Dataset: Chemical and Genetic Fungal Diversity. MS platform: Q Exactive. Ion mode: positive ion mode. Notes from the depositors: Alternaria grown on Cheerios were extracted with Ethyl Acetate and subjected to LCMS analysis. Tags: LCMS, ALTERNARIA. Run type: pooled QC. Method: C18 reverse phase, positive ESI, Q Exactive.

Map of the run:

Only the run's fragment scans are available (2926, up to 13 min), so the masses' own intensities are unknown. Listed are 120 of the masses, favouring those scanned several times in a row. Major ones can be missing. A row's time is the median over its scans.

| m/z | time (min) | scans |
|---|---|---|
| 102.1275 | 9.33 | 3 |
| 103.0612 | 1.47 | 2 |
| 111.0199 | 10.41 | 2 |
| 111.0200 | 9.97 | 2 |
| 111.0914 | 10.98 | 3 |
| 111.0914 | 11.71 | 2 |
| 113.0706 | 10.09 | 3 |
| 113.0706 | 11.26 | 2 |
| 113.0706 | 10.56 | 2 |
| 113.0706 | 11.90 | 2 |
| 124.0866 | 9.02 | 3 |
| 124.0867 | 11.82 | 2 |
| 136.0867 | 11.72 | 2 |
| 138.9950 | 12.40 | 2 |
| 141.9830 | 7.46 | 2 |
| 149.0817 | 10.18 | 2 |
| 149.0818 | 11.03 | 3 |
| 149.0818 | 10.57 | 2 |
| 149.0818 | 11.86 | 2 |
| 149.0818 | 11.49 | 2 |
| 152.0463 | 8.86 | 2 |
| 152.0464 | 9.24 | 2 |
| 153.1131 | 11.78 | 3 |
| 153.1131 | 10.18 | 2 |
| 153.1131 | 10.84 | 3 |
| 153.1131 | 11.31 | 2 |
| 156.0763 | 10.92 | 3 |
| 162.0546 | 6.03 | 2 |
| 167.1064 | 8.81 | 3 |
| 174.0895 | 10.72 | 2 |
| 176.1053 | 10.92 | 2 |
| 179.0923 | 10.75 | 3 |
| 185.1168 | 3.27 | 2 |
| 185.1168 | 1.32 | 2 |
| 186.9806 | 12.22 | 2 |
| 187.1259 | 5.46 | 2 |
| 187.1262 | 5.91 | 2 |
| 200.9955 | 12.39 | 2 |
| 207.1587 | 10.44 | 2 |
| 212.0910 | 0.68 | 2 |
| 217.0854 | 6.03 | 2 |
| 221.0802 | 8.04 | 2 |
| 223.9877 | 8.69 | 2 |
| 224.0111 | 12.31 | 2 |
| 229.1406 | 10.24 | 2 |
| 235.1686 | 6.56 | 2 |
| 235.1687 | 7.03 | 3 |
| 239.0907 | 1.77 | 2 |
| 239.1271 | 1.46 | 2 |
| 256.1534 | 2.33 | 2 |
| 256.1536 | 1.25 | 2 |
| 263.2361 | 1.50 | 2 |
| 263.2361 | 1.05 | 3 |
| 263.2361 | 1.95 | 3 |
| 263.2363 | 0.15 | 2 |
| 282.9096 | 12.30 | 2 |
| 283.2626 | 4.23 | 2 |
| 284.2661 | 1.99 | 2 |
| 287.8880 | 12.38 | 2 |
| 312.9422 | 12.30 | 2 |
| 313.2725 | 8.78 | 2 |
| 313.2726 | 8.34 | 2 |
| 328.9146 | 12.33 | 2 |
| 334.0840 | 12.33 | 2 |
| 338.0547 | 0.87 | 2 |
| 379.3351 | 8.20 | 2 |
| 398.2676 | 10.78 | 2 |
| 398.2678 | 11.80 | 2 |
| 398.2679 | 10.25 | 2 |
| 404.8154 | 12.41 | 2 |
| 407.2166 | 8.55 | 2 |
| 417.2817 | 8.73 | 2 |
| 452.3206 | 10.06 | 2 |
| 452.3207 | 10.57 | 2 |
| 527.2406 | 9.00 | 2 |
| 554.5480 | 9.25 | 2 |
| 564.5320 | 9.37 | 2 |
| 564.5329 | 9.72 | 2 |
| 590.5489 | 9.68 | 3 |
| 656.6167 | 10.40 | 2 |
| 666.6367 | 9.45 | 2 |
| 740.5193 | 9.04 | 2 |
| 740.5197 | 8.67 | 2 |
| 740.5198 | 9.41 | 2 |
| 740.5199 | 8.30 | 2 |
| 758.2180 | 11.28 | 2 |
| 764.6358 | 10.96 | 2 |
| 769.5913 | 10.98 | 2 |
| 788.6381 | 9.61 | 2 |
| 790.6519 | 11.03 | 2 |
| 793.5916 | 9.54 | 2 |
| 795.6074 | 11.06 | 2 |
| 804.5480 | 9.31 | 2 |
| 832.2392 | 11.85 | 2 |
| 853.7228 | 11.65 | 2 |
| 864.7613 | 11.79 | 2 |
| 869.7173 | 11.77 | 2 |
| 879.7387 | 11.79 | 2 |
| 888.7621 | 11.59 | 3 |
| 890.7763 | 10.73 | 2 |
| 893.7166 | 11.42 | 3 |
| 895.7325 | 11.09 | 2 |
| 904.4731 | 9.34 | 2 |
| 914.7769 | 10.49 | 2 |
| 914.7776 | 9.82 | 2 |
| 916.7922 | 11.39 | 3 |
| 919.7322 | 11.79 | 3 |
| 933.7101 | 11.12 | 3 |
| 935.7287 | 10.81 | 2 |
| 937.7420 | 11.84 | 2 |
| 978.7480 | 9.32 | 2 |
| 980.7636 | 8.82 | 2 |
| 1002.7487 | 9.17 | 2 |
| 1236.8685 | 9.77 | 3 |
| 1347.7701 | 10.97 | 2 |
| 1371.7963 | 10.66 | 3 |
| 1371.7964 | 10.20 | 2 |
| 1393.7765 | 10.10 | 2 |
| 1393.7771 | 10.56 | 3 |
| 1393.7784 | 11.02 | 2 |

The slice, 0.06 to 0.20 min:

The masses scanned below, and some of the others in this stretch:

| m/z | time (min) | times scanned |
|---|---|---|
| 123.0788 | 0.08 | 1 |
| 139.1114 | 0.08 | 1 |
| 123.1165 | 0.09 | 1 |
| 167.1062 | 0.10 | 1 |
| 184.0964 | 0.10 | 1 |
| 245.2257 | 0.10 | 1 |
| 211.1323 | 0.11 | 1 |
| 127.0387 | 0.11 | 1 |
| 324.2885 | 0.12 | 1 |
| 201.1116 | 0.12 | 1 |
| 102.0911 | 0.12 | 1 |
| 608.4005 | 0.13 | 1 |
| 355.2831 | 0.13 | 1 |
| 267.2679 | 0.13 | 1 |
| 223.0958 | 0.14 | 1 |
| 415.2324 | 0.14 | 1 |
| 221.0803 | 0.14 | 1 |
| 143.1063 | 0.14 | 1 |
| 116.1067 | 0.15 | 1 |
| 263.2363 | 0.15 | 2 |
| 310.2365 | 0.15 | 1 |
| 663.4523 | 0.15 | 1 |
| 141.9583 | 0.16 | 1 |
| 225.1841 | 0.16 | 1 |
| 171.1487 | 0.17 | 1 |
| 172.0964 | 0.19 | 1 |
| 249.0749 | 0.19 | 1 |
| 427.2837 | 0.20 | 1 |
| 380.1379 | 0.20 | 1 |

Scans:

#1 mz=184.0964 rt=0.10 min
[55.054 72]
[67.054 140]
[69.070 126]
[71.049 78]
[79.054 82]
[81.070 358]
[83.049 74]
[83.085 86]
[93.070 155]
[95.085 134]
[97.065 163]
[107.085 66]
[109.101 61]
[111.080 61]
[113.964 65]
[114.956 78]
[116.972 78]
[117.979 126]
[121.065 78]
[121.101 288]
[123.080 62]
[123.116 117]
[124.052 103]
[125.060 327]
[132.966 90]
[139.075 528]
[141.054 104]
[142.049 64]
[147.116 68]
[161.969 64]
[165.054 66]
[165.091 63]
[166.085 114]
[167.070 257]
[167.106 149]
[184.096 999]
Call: Composition C9H14NO3+; not identified further.
Possible structures for C9H13NO3 [M+H]+ (probability):
- 0.17 3-Aipta, CC(=O)C1=C(O)C(C(C)C)NC1=O
- 0.83 none of these
Peak formulas, by exact mass:
- 55.054 C4H7+
- 67.054 C5H7+
- 69.070 C5H9+
- 71.049 C4H7O+
- 79.054 C6H7+
- 81.070 C6H9+
- 83.049 C5H7O+
- 83.085 C6H11+
- 93.070 C7H9+ (C2H5NO3 lost)
- 95.085 C7H11+ (C2H3NO3 lost)
- 97.065 C6H9O+ (C3H5NO2 lost)
- 107.085 C8H11+ (CH3NO3 lost)
- 109.101 C8H13+ (CHNO3 lost)
- 111.080 C7H11O+ (C2H3NO2 lost)
- 121.065 C8H9O+ (CH5NO2 lost)
- 123.080 C8H11O+ (CH3NO2 lost)
- 124.052 C7H8O2+•
- 125.060 C7H9O2+ (C2H5NO lost)
- 139.075 C8H11O2+ (CH3NO lost)
- 141.054 C7H9O3+ (C2H5N lost)
- 142.049 C6H8NO3+ (C3H6 lost)
- 166.085 C9H12NO2+ (H2O lost)
- 167.070 C9H11O3+ (NH3 lost)
- 184.096 precursor

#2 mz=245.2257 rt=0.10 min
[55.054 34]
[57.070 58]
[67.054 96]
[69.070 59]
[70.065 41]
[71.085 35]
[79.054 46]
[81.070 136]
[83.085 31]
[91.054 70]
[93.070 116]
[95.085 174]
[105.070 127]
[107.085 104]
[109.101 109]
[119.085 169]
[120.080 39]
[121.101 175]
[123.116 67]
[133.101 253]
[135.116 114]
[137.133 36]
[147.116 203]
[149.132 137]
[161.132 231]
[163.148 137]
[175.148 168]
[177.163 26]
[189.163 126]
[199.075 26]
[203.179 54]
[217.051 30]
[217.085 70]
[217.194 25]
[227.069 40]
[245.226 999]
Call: Formula only (level 4): ion C18H29+; adduct uncertain.
Peak formulas, by exact mass:
- 55.054 C4H7+
- 57.070 C4H9+
- 67.054 C5H7+
- 69.070 C5H9+
- 71.085 C5H11+
- 79.054 C6H7+
- 81.070 C6H9+
- 83.085 C6H11+
- 91.054 C7H7+
- 93.070 C7H9+
- 95.085 C7H11+
- 105.070 C8H9+
- 107.085 C8H11+
- 109.101 C8H13+
- 119.085 C9H11+
- 121.101 C9H13+
- 123.116 C9H15+
- 133.101 C10H13+
- 135.116 C10H15+
- 137.133 C10H17+
- 147.116 C11H15+ (C7H14 lost)
- 149.132 C11H17+ (C7H12 lost)
- 161.132 C12H17+ (C6H12 lost)
- 163.148 C12H19+ (C6H10 lost)
- 175.148 C13H19+ (C5H10 lost)
- 177.163 C13H21+ (C5H8 lost)
- 189.163 C14H21+ (C4H8 lost)
- 203.179 C15H23+ (C3H6 lost)
- 217.194 C16H25+ (C2H4 lost)
- 245.226 precursor

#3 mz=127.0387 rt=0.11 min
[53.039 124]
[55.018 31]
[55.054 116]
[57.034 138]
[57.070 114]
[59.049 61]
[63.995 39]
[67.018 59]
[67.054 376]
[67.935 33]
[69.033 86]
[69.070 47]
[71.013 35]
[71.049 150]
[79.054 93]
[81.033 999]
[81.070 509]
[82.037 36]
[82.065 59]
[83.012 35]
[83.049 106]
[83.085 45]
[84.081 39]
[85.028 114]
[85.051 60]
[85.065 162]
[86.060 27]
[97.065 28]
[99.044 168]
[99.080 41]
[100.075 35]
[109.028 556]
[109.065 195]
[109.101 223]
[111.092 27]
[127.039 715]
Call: Composition C6H7O3+; not identified further.
Peak formulas, by exact mass:
- 53.039 C4H5+ (C2H2O3 lost)
- 55.054 C4H7+ (C2O3 lost)
- 57.034 C3H5O+ (C3H2O2 lost)
- 67.018 C4H3O+ (C2H4O2 lost)
- 69.033 C4H5O+ (C2H2O2 lost)
- 71.049 C4H7O+ (C2O2 lost)
- 81.033 C5H5O+ (CH2O2 lost)
- 83.049 C5H7O+ (CO2 lost)
- 85.028 C4H5O2+ (C2H2O lost)
- 99.044 C5H7O2+ (CO lost)
- 109.028 C6H5O2+ (H2O lost)
- 127.039 precursor

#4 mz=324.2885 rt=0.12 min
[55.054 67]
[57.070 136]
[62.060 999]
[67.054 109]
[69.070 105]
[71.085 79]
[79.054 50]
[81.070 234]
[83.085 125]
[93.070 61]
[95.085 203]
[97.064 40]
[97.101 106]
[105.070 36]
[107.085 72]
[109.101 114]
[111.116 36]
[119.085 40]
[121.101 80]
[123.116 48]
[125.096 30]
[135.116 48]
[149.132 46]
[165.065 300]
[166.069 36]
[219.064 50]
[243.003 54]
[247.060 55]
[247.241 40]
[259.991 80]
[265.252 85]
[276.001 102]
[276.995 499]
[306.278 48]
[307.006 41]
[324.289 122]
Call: [M+H]+ of NAE 18:2, C20H37NO2 (rule-based lipid annotation).
Peak formulas, by exact mass:
- 55.054 C4H7+
- 57.070 C4H9+
- 62.060 C2H8NO+
- 67.054 C5H7+
- 69.070 C5H9+
- 71.085 C5H11+
- 79.054 C6H7+
- 81.070 C6H9+
- 83.085 C6H11+
- 93.070 C7H9+
- 95.085 C7H11+
- 97.064 C6H9O+
- 97.101 C7H13+
- 107.085 C8H11+
- 109.101 C8H13+
- 121.101 C9H13+
- 123.116 C9H15+
- 135.116 C10H15+
- 149.132 C11H17+
- 265.252 C18H33O+ (C2H5NO lost)
- 306.278 C20H36NO+ (H2O lost)
- 324.289 precursor

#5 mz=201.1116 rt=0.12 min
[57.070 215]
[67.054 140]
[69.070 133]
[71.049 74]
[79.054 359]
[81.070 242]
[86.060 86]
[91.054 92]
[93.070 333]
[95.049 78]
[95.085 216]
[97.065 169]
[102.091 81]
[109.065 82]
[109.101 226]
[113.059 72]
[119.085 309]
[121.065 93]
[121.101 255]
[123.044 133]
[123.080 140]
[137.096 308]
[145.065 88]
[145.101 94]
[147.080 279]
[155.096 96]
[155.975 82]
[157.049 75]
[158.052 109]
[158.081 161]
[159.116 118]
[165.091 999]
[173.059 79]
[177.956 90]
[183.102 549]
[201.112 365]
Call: Composition C10H17O4+; not identified further.
Peak formulas, by exact mass:
- 57.070 C4H9+
- 67.054 C5H7+
- 69.070 C5H9+
- 71.049 C4H7O+
- 79.054 C6H7+
- 81.070 C6H9+
- 91.054 C7H7+
- 93.070 C7H9+
- 95.049 C6H7O+
- 95.085 C7H11+
- 97.065 C6H9O+
- 109.065 C7H9O+ (C3H8O3 lost)
- 109.101 C8H13+ (C2H4O4 lost)
- 113.059 C6H9O2+ (C4H8O2 lost)
- 119.085 C9H11+
- 121.065 C8H9O+
- 121.101 C9H13+ (CH4O4 lost)
- 123.044 C7H7O2+
- 123.080 C8H11O+ (C2H6O3 lost)
- 137.096 C9H13O+ (CH2O2 + H2O lost)
- 147.080 C10H11O+ (3 H2O lost)
- 157.049 C7H9O4+ (C3H8 lost)
- 165.091 C10H13O2+ (2 H2O lost)
- 183.102 C10H15O3+ (H2O lost)
- 201.112 precursor

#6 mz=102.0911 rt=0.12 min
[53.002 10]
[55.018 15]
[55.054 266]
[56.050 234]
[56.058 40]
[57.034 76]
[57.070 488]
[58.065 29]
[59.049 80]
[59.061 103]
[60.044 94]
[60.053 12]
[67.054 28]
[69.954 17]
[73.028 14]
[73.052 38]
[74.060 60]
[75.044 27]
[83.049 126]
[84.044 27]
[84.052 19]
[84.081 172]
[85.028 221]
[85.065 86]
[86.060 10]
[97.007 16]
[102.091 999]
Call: Composition C5H12NO+; not identified further.
Peak formulas, by exact mass:
- 55.054 C4H7+ (CH5NO lost)
- 56.050 C3H6N+ (C2H6O lost)
- 57.034 C3H5O+ (C2H7N lost)
- 57.070 C4H9+ (CH3NO lost)
- 58.065 C3H8N+ (C2H4O lost)
- 59.049 C3H7O+ (C2H5N lost)
- 60.044 C2H6NO+ (C3H6 lost)
- 67.054 C5H7+ (H2O + NH3 lost)
- 74.060 C3H8NO+ (C2H4 lost)
- 84.081 C5H10N+ (H2O lost)
- 85.065 C5H9O+ (NH3 lost)
- 102.091 precursor

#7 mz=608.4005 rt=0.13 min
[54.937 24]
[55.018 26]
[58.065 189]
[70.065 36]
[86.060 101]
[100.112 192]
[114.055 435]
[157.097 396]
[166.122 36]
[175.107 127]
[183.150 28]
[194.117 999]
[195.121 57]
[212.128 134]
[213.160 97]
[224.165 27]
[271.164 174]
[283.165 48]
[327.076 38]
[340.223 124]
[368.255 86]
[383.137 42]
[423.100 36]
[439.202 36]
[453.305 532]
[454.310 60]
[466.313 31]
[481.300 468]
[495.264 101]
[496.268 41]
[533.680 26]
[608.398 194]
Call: Ion C31H54N5O7+, likely [M+H]+ of C31H53N5O7; structure open. Likely class: Peptidomimetics.
Possible structures for C31H53N5O7 [M+H]+ (probability):
- 0.07 CCC(C)C1NC(=O)C2CCCN2C(=O)C(C(C)CC)OC(=O)CCNC(=O)C(C)N(C)C(=O)C(C(C)CC)N(C)C1=O
- 0.06 CCC(C)C1N=C(O)C2CCCN2C(=O)C(CC(C)C)OC(=O)CCN=C(O)C(C)N(C)C(=O)C(C(C)CC)N(C)C1=O
- 0.87 none of these
Peak formulas, by exact mass:
- 58.065 C3H8N+
- 86.060 C4H8NO+
- 100.112 C6H14N+
- 114.055 C5H8NO2+
- 157.097 C7H13N2O2+
- 175.107 C7H15N2O3+
- 194.117 C11H16NO2+
- 212.128 C11H18NO3+
- 213.160 C11H21N2O2+
- 271.164 C13H23N2O4+
- 283.165 C14H23N2O4+
- 340.223 C17H30N3O4+
- 453.305 C23H41N4O5+
- 481.300 C24H41N4O6+
- 608.398 precursor

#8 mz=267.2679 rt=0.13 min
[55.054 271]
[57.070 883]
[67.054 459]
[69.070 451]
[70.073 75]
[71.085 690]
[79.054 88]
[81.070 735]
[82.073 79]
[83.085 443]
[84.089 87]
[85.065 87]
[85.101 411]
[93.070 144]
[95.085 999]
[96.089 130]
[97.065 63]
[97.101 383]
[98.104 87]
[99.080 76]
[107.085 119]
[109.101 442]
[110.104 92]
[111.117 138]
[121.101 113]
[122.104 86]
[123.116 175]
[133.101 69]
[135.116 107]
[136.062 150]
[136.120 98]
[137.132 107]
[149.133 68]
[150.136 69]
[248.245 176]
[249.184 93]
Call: Composition C18H35O+; not identified further. Likely class: Fatty Acyls.
Peak formulas, by exact mass:
- 55.054 C4H7+
- 57.070 C4H9+
- 67.054 C5H7+
- 69.070 C5H9+
- 71.085 C5H11+
- 79.054 C6H7+
- 81.070 C6H9+
- 83.085 C6H11+
- 85.065 C5H9O+
- 85.101 C6H13+
- 93.070 C7H9+
- 95.085 C7H11+
- 97.065 C6H9O+
- 97.101 C7H13+
- 99.080 C6H11O+
- 107.085 C8H11+
- 109.101 C8H13+
- 111.117 C8H15+
- 121.101 C9H13+
- 123.116 C9H15+
- 135.116 C10H15+
- 137.132 C10H17+

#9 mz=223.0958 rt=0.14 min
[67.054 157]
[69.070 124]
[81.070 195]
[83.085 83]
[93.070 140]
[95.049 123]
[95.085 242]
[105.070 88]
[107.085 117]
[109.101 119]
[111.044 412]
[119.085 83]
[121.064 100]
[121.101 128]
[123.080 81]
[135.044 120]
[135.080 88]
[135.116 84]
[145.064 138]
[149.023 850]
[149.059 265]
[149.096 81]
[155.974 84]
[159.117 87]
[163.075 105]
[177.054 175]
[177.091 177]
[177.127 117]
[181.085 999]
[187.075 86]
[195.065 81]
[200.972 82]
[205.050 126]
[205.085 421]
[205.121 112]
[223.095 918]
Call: Composition C12H15O4+; not identified further.
Peak formulas, by exact mass:
- 67.054 C5H7+
- 69.070 C5H9+
- 81.070 C6H9+
- 83.085 C6H11+
- 93.070 C7H9+
- 95.049 C6H7O+
- 95.085 C7H11+
- 105.070 C8H9+
- 107.085 C8H11+
- 109.101 C8H13+
- 111.044 C6H7O2+
- 119.085 C9H11+
- 121.064 C8H9O+
- 121.101 C9H13+
- 123.080 C8H11O+
- 135.044 C8H7O2+ (C4H8O2 lost)
- 135.080 C9H11O+ (C3H4O3 lost)
- 135.116 C10H15+ (C2O4 lost)
- 145.064 C10H9O+ (C2H6O3 lost)
- 149.023 C8H5O3+ (C4H10O lost)
- 149.059 C9H9O2+ (C3H6O2 lost)
- 149.096 C10H13O+ (C2H2O3 lost)
- 163.075 C10H11O2+ (C2H4O2 lost)
- 177.054 C10H9O3+ (C2H6O lost)
- 177.091 C11H13O2+ (CH2O2 lost)
- 181.085 C10H13O3+ (C2H2O lost)
- 187.075 C12H11O2+ (2 H2O lost)
- 195.065 C10H11O4+ (C2H4 lost)
- 205.085 C12H13O3+ (H2O lost)
- 223.095 precursor

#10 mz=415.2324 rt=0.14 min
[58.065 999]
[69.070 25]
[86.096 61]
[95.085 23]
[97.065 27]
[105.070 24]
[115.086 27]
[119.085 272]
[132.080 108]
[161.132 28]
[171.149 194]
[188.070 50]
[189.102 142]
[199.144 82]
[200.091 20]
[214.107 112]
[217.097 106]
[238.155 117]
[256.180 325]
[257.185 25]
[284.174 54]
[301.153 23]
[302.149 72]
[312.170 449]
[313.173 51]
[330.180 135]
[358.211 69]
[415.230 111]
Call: Formula C22H30N4O4, ion [M+H]+. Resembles Tentoxin (CC(C)CC1NC(=O)C(C)N(C)C(=O)CNC(=O)C(=Cc2ccccc2)N(C)C1=O) but not peak for peak; possibly an isomer. (Organic acids and derivatives > Carboxylic acids and derivatives).
Peak formulas, by exact mass:
- 58.065 C3H8N+
- 69.070 C5H9+
- 86.096 C5H12N+
- 115.086 C5H11N2O+
- 132.080 C9H10N+
- 171.149 C9H19N2O+
- 188.070 C11H10NO2+
- 189.102 C11H13N2O+
- 199.144 C10H19N2O2+
- 217.097 C12H13N2O2+
- 238.155 C12H20N3O2+
- 256.180 C16H22N3+
- 284.174 C17H22N3O+
- 301.153 C17H21N2O3+
- 312.170 C18H22N3O2+
- 330.180 C18H24N3O3+ (C4H7NO lost)
- 358.211 C20H28N3O3+ (C2H3NO lost)
- 415.230 precursor

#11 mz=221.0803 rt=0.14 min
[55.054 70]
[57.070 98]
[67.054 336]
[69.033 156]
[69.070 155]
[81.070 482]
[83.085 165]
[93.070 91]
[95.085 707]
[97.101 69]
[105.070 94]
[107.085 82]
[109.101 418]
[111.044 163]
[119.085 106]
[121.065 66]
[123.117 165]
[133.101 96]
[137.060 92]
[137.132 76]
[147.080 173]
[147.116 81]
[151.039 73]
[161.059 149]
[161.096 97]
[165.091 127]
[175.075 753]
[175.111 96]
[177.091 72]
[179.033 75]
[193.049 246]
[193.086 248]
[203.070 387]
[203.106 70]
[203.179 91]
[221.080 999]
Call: Composition C12H13O4+; not identified further. May be an in-source fragment.
Peak formulas, by exact mass:
- 55.054 C4H7+
- 57.070 C4H9+
- 67.054 C5H7+
- 69.033 C4H5O+
- 69.070 C5H9+
- 81.070 C6H9+
- 93.070 C7H9+
- 105.070 C8H9+
- 107.085 C8H11+
- 111.044 C6H7O2+
- 119.085 C9H11+
- 121.065 C8H9O+
- 133.101 C10H13+ (C2O4 lost)
- 137.060 C8H9O2+ (C4H4O2 lost)
- 147.080 C10H11O+ (C2H2O3 lost)
- 151.039 C8H7O3+ (C4H6O lost)
- 161.059 C10H9O2+ (C2H4O2 lost)
- 165.091 C10H13O2+ (C2O2 lost)
- 175.075 C11H11O2+ (CH2O2 lost)
- 177.091 C11H13O2+ (CO2 lost)
- 179.033 C9H7O4+ (C3H6 lost)
- 193.049 C10H9O4+ (C2H4 lost)
- 193.086 C11H13O3+ (CO lost)
- 203.070 C12H11O3+ (H2O lost)
- 221.080 precursor

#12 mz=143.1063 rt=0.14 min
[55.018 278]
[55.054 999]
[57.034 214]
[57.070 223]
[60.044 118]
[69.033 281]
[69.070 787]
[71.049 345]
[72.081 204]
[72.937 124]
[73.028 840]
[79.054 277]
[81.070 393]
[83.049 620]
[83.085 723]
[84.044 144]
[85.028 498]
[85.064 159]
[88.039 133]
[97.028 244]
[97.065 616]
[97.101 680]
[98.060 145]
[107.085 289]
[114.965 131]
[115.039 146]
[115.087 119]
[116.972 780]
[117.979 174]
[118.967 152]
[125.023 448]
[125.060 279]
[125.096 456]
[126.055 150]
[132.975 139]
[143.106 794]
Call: Precursor ion composition C8H15O2+; no structure assigned.
Peak formulas, by exact mass:
- 55.018 C3H3O+ (C5H12O lost)
- 55.054 C4H7+ (C4H8O2 lost)
- 57.034 C3H5O+ (C5H10O lost)
- 57.070 C4H9+ (C4H6O2 lost)
- 69.033 C4H5O+ (C4H10O lost)
- 69.070 C5H9+ (C3H6O2 lost)
- 71.049 C4H7O+ (C4H8O lost)
- 73.028 C3H5O2+ (C5H10 lost)
- 79.054 C6H7+
- 81.070 C6H9+ (C2H6O2 lost)
- 83.049 C5H7O+ (C3H8O lost)
- 83.085 C6H11+ (C2H4O2 lost)
- 85.028 C4H5O2+ (C4H10 lost)
- 85.064 C5H9O+ (C3H6O lost)
- 97.065 C6H9O+ (C2H6O lost)
- 97.101 C7H13+ (CH2O2 lost)
- 107.085 C8H11+ (2 H2O lost)
- 125.096 C8H13O+ (H2O lost)
- 143.106 precursor

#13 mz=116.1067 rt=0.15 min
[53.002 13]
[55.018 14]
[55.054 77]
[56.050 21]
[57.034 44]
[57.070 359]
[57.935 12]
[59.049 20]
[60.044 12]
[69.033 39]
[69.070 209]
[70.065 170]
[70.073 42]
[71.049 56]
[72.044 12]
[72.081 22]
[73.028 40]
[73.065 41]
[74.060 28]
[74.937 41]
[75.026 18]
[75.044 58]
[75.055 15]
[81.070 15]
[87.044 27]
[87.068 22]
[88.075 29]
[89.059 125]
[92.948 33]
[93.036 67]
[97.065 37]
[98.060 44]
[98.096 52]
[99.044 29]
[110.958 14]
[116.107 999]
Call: Composition C6H14NO+; not identified further.
Peak formulas, by exact mass:
- 55.054 C4H7+ (C2H7NO lost)
- 56.050 C3H6N+ (C3H8O lost)
- 57.034 C3H5O+ (C3H9N lost)
- 57.070 C4H9+ (C2H5NO lost)
- 59.049 C3H7O+ (C3H7N lost)
- 69.070 C5H9+ (CH5NO lost)
- 70.065 C4H8N+ (C2H6O lost)
- 71.049 C4H7O+ (C2H7N lost)
- 72.081 C4H10N+ (C2H4O lost)
- 73.065 C4H9O+ (C2H5N lost)
- 74.060 C3H8NO+ (C3H6 lost)
- 81.070 C6H9+ (H2O + NH3 lost)
- 88.075 C4H10NO+ (C2H4 lost)
- 98.096 C6H12N+ (H2O lost)
- 116.107 precursor

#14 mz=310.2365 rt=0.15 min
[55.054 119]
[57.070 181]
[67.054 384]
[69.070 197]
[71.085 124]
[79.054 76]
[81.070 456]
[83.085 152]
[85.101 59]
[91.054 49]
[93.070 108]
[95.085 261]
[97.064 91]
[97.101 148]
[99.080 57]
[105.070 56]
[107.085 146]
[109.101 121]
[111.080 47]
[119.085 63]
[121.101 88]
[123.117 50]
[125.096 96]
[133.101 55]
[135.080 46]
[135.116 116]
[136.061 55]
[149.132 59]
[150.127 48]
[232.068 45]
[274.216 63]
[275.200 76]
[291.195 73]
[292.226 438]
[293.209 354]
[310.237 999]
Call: Composition C18H32NO3+; not identified further.
Peak formulas, by exact mass:
- 55.054 C4H7+
- 57.070 C4H9+
- 67.054 C5H7+
- 69.070 C5H9+
- 71.085 C5H11+
- 79.054 C6H7+
- 81.070 C6H9+
- 83.085 C6H11+
- 85.101 C6H13+
- 91.054 C7H7+
- 93.070 C7H9+
- 95.085 C7H11+
- 97.064 C6H9O+
- 97.101 C7H13+
- 99.080 C6H11O+
- 105.070 C8H9+
- 107.085 C8H11+
- 109.101 C8H13+
- 111.080 C7H11O+
- 119.085 C9H11+
- 121.101 C9H13+
- 123.117 C9H15+
- 125.096 C8H13O+
- 133.101 C10H13+
- 135.080 C9H11O+
- 135.116 C10H15+
- 149.132 C11H17+
- 150.127 C10H16N+
- 274.216 C18H28NO+ (2 H2O lost)
- 275.200 C18H27O2+ (H2O + NH3 lost)
- 292.226 C18H30NO2+ (H2O lost)
- 310.237 precursor

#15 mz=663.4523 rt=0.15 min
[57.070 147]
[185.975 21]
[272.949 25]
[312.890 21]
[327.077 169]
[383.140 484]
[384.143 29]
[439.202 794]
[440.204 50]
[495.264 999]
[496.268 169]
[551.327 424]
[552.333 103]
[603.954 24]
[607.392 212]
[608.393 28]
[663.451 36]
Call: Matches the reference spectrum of Tris(2,4-di-tert-butylphenyl)phosphate. Formula C42H63O4P, ion [M+H]+, structure CC(C)(C)c1ccc(OP(=O)(Oc2ccc(C(C)(C)C)cc2C(C)(C)C)Oc2ccc(C(C)(C)C)cc2C(C)(C)C)c(C(C)(C)C)c1. Isomers are not excluded. (Organic acids and derivatives / Organic phosphoric acids and derivatives).
Peak formulas, by exact mass:
- 327.077 C18H16O4P+
- 383.140 C22H24O4P+
- 439.202 C26H32O4P+
- 495.264 C30H40O4P+
- 551.327 C34H48O4P+
- 663.451 precursor

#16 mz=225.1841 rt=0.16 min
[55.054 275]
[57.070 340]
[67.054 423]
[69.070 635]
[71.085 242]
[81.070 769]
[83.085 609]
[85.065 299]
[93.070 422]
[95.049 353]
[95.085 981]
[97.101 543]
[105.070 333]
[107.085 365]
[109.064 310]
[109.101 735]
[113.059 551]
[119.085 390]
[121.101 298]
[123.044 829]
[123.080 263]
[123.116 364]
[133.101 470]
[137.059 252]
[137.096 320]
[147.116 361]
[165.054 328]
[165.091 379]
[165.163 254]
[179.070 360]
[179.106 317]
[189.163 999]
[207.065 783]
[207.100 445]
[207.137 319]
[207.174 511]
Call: Composition C14H25O2+; not identified further.
Peak formulas, by exact mass:
- 55.054 C4H7+
- 57.070 C4H9+
- 67.054 C5H7+
- 69.070 C5H9+
- 71.085 C5H11+
- 81.070 C6H9+
- 83.085 C6H11+
- 85.065 C5H9O+
- 93.070 C7H9+
- 95.049 C6H7O+
- 95.085 C7H11+
- 97.101 C7H13+
- 105.070 C8H9+
- 107.085 C8H11+
- 109.064 C7H9O+
- 109.101 C8H13+
- 113.059 C6H9O2+
- 119.085 C9H11+
- 121.101 C9H13+
- 123.080 C8H11O+
- 123.116 C9H15+
- 137.096 C9H13O+ (C5H12O lost)
- 147.116 C11H15+
- 165.163 C12H21+ (C2H4O2 lost)
- 189.163 C14H21+ (2 H2O lost)
- 207.174 C14H23O+ (H2O lost)

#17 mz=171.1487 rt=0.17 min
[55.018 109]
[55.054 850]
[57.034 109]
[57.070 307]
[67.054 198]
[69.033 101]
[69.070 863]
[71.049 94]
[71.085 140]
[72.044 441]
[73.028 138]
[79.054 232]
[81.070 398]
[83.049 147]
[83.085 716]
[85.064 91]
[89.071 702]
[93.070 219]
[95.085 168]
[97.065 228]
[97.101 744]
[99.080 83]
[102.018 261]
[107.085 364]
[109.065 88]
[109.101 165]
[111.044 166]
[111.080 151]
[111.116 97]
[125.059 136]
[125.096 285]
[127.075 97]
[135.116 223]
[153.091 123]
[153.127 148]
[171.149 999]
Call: Ion C9H19N2O+, likely [M+H]+ of C9H18N2O; structure open.
Peak formulas, by exact mass:
- 55.018 C3H3O+
- 55.054 C4H7+
- 57.034 C3H5O+
- 57.070 C4H9+
- 67.054 C5H7+
- 69.033 C4H5O+
- 69.070 C5H9+
- 71.049 C4H7O+
- 71.085 C5H11+
- 72.044 C3H6NO+ (C6H13N lost)
- 79.054 C6H7+
- 81.070 C6H9+ (C3H10N2O lost)
- 83.049 C5H7O+ (C4H12N2 lost)
- 83.085 C6H11+ (C3H8N2O lost)
- 85.064 C5H9O+ (C4H10N2 lost)
- 89.071 C3H9N2O+ (C6H10 lost)
- 93.070 C7H9+
- 95.085 C7H11+ (C2H8N2O lost)
- 97.065 C6H9O+ (C3H10N2 lost)
- 97.101 C7H13+ (C2H6N2O lost)
- 99.080 C6H11O+ (C3H8N2 lost)
- 107.085 C8H11+
- 109.101 C8H13+ (CH6N2O lost)
- 111.080 C7H11O+ (C2H8N2 lost)
- 111.116 C8H15+ (CH4N2O lost)
- 125.096 C8H13O+ (CH6N2 lost)
- 171.149 precursor

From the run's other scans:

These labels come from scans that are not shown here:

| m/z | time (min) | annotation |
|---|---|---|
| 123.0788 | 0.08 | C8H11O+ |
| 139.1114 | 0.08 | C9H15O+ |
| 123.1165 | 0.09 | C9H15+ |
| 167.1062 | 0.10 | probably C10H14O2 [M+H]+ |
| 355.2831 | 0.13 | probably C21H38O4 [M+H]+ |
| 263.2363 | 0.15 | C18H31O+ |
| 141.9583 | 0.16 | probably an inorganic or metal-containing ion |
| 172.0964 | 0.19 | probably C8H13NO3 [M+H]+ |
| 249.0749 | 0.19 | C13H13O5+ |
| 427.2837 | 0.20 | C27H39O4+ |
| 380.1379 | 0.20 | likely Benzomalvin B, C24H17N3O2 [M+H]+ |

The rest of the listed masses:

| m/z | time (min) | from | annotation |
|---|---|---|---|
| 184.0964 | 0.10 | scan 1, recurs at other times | C9H14NO3+ (perhaps background, or a peak's tail) |
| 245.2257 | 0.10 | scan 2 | C18H29+ |
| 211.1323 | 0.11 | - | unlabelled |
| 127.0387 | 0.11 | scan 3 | C6H7O3+ |
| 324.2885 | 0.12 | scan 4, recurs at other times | NAE 18:2, C20H37NO2 [M+H]+ (perhaps background, or a peak's tail) |
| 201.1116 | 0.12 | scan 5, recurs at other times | C10H17O4+ (perhaps background, or a peak's tail) |
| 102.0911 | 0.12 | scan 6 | C5H12NO+ |
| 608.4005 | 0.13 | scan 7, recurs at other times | probably C31H53N5O7 [M+H]+ (perhaps background, or a peak's tail) |
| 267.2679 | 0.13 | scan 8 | C18H35O+ |
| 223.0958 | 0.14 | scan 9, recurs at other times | C12H15O4+ (perhaps background, or a peak's tail) |
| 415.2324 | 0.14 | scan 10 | tentatively Tentoxin or an isomer, C22H30N4O4 [M+H]+ |
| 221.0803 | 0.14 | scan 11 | C12H13O4+ |
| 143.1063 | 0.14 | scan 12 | C8H15O2+ |
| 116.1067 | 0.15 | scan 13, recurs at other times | C6H14NO+ (perhaps background, or a peak's tail) |
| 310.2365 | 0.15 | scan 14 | C18H32NO3+ |
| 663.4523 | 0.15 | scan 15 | putatively Tris(2,4-di-tert-butylphenyl)phosphate, C42H63O4P [M+H]+, usually a lab contaminant |
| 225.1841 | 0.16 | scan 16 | C14H25O2+ |
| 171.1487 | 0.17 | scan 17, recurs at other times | probably C9H18N2O [M+H]+ (perhaps background, or a peak's tail) |